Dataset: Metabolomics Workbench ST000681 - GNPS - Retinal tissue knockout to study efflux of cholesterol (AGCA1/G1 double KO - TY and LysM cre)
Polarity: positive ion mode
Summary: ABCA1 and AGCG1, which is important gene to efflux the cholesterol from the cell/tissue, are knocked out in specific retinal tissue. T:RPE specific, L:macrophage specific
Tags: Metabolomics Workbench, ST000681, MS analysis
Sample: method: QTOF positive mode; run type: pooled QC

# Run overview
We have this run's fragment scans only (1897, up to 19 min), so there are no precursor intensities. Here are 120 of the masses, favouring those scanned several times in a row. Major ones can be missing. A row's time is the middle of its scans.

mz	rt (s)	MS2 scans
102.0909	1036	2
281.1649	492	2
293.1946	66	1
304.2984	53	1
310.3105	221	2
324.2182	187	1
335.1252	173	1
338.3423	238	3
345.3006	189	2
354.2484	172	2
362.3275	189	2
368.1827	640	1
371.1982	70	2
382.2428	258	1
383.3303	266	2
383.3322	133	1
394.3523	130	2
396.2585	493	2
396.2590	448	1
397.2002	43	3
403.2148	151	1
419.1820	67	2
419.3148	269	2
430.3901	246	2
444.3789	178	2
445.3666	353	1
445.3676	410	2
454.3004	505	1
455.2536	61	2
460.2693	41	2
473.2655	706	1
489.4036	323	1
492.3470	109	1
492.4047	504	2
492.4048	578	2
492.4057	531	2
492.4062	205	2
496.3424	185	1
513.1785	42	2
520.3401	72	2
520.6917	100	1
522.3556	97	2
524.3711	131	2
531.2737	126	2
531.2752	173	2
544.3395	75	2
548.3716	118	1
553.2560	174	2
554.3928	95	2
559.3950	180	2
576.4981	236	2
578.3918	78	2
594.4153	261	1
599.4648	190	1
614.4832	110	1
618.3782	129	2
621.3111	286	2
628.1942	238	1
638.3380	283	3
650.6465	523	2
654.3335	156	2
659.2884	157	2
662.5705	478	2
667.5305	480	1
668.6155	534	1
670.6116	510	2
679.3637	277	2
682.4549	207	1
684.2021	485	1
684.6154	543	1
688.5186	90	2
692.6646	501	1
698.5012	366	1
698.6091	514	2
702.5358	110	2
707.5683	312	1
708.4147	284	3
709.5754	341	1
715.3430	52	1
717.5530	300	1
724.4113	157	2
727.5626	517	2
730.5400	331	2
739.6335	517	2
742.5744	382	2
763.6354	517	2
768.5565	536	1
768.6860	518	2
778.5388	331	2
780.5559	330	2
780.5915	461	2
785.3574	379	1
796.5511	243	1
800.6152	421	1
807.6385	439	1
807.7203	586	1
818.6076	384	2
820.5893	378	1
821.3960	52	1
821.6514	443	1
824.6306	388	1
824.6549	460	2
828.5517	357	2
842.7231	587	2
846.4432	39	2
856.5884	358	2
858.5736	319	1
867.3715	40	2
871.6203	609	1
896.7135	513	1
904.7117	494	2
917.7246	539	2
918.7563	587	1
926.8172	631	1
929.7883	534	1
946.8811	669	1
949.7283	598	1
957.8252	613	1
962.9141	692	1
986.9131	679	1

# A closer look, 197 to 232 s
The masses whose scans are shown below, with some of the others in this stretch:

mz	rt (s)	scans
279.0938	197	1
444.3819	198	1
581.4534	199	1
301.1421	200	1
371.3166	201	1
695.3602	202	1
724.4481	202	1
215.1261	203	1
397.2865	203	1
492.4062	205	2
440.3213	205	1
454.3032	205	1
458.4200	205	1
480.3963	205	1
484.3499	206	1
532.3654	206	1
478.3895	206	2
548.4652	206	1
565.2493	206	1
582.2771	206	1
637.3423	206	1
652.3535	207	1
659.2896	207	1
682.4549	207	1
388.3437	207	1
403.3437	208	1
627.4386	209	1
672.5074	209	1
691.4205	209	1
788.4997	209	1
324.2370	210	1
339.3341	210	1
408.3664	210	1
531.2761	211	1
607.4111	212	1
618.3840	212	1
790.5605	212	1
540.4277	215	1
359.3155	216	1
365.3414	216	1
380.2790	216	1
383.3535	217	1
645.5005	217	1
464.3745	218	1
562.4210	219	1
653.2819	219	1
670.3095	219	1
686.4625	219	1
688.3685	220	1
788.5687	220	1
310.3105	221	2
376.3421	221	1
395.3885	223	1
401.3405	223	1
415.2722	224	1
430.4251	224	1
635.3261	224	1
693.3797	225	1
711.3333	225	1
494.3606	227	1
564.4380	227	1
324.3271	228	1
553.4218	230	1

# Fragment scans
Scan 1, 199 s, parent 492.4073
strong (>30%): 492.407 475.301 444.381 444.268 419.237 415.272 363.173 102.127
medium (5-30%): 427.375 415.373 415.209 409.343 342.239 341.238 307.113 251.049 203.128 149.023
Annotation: Best ion formula, uncertain: C30H54NO4+. A better scan would help confirm this.

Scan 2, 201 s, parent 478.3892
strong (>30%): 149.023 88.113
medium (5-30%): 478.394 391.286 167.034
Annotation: Best ion formula, uncertain: C29H52NO4+.
Annotated peaks:
88.113 = C5H14N+
149.023 = C8H5O3+
167.034 = C8H7O4+
391.286 = C24H39O4+ loss of C5H13N
478.394 = C29H52NO4+ (precursor)

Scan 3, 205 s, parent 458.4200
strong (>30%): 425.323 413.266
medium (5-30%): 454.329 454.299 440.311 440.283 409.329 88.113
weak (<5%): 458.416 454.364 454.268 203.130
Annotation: Best ion formula, uncertain: C27H56NO4+. A better scan would help confirm this. Some main peaks are unassigned, so the spectrum may be mixed.

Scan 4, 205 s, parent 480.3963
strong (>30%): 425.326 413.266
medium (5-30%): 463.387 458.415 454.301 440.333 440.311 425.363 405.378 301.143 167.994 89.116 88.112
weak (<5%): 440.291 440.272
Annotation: Best ion formula, uncertain: C29H52NO4+. What was isolated is the M+2 isotope of that ion.

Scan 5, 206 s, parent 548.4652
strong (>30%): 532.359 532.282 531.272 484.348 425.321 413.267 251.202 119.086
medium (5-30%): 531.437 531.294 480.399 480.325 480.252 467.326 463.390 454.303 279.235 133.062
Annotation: Mass differences fit NH3 to 531.437. By mass alone: 119.086 C9H11+.

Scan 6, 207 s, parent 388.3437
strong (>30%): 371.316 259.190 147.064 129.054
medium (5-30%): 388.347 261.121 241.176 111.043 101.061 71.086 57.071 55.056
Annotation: Best ion formula, uncertain: C22H46NO4+. This ion alone may not settle the call.
Annotated peaks:
71.086 = C5H11+
129.054 = C6H9O3+
147.064 = C6H11O4+
259.190 = C14H27O4+
371.316 = C22H43O4+ loss of NH3

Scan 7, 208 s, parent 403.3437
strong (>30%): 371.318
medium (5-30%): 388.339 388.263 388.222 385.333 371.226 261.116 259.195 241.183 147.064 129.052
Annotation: Mass differences fit H2O to 385.333, CH4O to 371.318. Ranked ion formulas (unconfirmed): C24H43N4O+, score 0.21.

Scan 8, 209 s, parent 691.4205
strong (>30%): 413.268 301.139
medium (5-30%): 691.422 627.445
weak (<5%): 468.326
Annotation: Likely formula C40H60O8 ([M+Na]+, ion C40H60NaO8+). A better scan would help confirm this.

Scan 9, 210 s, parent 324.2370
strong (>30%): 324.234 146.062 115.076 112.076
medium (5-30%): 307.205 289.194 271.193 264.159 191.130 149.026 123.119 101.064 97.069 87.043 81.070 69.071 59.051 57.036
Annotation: By mass alone: 115.076 C6H11O2+, 112.076 C6H10NO+, 87.043 C4H7O2+, 81.070 C6H9+.

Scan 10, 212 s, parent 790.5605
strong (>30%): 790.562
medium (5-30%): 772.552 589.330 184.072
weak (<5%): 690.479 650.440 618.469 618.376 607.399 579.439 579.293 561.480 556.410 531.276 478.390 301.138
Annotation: Best ion formula, uncertain: C42H81NO10P+.

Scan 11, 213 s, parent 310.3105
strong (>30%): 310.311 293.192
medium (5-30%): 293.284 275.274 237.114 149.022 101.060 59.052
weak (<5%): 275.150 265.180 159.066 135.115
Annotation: Best ion formula, uncertain: C20H40NO+. This spectrum alone may not be enough to confirm it.

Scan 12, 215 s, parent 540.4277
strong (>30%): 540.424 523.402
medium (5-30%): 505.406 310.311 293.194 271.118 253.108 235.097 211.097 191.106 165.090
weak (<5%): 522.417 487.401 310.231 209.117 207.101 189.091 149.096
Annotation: Best ion formula, uncertain: C31H58NO6+.
Annotated peaks:
149.096 = C10H13O+
165.090 = C10H13O2+
189.091 = C12H13O2+
191.106 = C12H15O2+
207.101 = C12H15O3+
209.117 = C12H17O3+
211.097 = C11H15O4+
235.097 = C13H15O4+
253.108 = C13H17O5+
271.118 = C13H19O6+
310.311 = C20H40NO+
522.417 = C31H56NO5+ loss of H2O
523.402 = C31H55O6+ loss of NH3
540.424 = C31H58NO6+ (precursor)

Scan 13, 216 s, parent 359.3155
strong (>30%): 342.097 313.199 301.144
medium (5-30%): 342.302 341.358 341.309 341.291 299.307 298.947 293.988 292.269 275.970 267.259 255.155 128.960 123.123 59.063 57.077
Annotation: The ion is C21H43O4+. A better scan would help confirm this.

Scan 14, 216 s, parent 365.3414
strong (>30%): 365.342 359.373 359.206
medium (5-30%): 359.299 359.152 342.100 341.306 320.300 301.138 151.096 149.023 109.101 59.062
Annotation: Best ion formula, uncertain: C24H45O2+. This ion alone may not settle the call. Some main peaks are unassigned, so the spectrum may be mixed.

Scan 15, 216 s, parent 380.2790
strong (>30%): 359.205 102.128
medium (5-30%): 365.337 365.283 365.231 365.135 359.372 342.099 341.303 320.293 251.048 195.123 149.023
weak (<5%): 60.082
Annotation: Best ion formula, uncertain: C22H38NO4+.

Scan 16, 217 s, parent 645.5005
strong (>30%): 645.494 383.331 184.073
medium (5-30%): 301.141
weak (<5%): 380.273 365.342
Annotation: Best ion formula, uncertain: C35H70N2O6P+. A better scan would help confirm this.
Annotated peaks:
184.073 = C5H15NO4P+
365.342 = C24H45O2+
645.494 = C35H70N2O6P+ (precursor)

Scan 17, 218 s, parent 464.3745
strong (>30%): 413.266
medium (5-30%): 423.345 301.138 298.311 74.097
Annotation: Best ion formula, uncertain: C28H50NO4+. A better scan would help confirm this. Some main peaks are unassigned, so the spectrum may be mixed.

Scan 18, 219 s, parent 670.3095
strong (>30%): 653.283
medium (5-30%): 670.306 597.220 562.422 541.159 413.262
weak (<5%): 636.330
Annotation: Mass differences fit NH3 to 653.283.

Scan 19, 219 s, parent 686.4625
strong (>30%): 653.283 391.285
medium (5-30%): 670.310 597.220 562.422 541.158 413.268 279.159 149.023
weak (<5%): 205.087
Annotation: Best ion formula, uncertain: C40H64NO8+. This ion alone may not settle the call. Some main peaks are unassigned, so the spectrum may be mixed.

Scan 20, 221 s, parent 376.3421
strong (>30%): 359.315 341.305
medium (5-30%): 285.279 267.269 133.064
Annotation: Likely formula C21H42O4 ([M+NH4]+, ion C21H46NO4+).
Annotated peaks:
267.269 = C18H35O+
285.279 = C18H37O2+ loss of C3H9NO2
341.305 = C21H41O3+ loss of H2O + NH3
359.315 = C21H43O4+ loss of NH3

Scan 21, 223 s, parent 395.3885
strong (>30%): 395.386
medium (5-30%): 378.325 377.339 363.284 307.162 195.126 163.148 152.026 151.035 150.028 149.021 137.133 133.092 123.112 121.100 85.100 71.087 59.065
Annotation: By mass alone: 163.148 C12H19+, 121.100 C9H13+.

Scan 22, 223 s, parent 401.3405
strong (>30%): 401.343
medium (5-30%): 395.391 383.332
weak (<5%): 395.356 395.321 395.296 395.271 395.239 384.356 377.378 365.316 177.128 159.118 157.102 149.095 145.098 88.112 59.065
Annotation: The ion is C27H45O2+.

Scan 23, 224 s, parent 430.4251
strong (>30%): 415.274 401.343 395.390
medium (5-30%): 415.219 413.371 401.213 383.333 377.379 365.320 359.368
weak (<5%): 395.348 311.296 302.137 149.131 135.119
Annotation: Best ion formula, uncertain: C26H56NO3+. Some main peaks are unassigned, so the spectrum may be mixed.

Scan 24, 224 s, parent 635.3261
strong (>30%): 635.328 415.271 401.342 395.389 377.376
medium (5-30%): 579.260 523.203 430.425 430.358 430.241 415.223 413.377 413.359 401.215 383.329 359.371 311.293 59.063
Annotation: Ranked ion formulas (unconfirmed): C34H53O7P2+, score 0.18.

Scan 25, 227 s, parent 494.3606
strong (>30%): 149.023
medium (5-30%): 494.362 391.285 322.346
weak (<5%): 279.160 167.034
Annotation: Likely the lipid LPE O-20:1 (C25H52NO6P, [M+H]+). A better scan would help confirm this.
Annotated peaks:
149.023 = C8H5O3+
322.346 = C22H44N+
494.362 = C25H53NO6P+ (precursor)

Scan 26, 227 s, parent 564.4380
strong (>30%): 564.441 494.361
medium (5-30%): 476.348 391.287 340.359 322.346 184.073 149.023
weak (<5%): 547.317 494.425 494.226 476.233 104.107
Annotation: Ranked ion formulas (unconfirmed): C32H58N3O5+, score 0.41.

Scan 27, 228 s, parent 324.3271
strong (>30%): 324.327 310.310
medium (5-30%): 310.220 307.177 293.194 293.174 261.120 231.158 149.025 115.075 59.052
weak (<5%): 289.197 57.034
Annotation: Ranked ion formulas (unconfirmed): C21H42NO+, score 0.22.

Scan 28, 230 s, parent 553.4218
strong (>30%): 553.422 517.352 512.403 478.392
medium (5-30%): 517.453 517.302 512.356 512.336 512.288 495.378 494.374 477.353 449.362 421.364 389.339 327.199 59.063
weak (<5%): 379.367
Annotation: Best ion formula, uncertain: C31H57N2O6+. This ion alone may not settle the call.

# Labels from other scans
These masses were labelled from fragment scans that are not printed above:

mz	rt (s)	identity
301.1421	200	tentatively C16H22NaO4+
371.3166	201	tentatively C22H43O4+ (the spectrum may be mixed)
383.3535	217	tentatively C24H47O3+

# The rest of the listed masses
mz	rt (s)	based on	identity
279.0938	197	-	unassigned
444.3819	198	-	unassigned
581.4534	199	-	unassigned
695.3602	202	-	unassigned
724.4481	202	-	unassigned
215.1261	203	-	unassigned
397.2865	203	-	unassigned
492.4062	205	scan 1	tentatively C30H54NO4+
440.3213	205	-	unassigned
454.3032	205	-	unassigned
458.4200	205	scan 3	tentatively C27H56NO4+ (the spectrum may be mixed)
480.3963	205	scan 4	perhaps an isotope peak of C29H52NO4+
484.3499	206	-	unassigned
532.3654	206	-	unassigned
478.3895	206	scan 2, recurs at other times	tentatively C29H52NO4+ (perhaps background, or a peak's tail)
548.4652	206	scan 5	unassigned
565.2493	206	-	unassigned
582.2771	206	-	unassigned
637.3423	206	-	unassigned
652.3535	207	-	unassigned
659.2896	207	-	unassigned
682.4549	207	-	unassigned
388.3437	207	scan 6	tentatively C22H46NO4+
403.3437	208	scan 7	unassigned
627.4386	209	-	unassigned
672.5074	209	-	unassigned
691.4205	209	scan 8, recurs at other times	probably C40H60O8 [M+Na]+ (perhaps background, or a peak's tail)
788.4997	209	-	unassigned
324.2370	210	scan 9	unassigned
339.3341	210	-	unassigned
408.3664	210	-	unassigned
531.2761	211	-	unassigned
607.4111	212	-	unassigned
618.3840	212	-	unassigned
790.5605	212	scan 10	tentatively C42H81NO10P+
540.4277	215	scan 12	tentatively C31H58NO6+
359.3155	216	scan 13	probably C21H43O4+
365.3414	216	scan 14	tentatively C24H45O2+ (the spectrum may be mixed)
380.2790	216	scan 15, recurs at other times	tentatively C22H38NO4+ (perhaps background, or a peak's tail)
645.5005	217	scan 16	tentatively C35H70N2O6P+
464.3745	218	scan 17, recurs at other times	tentatively C28H50NO4+ (the spectrum may be mixed) (perhaps background, or a peak's tail)
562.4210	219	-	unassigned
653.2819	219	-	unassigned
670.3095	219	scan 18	unassigned
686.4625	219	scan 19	tentatively C40H64NO8+ (the spectrum may be mixed)
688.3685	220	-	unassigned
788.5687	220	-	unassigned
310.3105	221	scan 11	tentatively C20H40NO+
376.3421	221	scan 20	probably C21H42O4 [M+NH4]+
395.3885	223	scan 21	unassigned
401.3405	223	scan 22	probably C27H45O2+
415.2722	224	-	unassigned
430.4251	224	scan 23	tentatively C26H56NO3+ (the spectrum may be mixed)
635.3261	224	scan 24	unassigned
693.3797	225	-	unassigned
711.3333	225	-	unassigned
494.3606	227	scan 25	likely LPE O-20:1, C25H52NO6P [M+H]+
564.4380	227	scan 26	unassigned
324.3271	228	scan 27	unassigned
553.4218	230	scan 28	tentatively C31H57N2O6+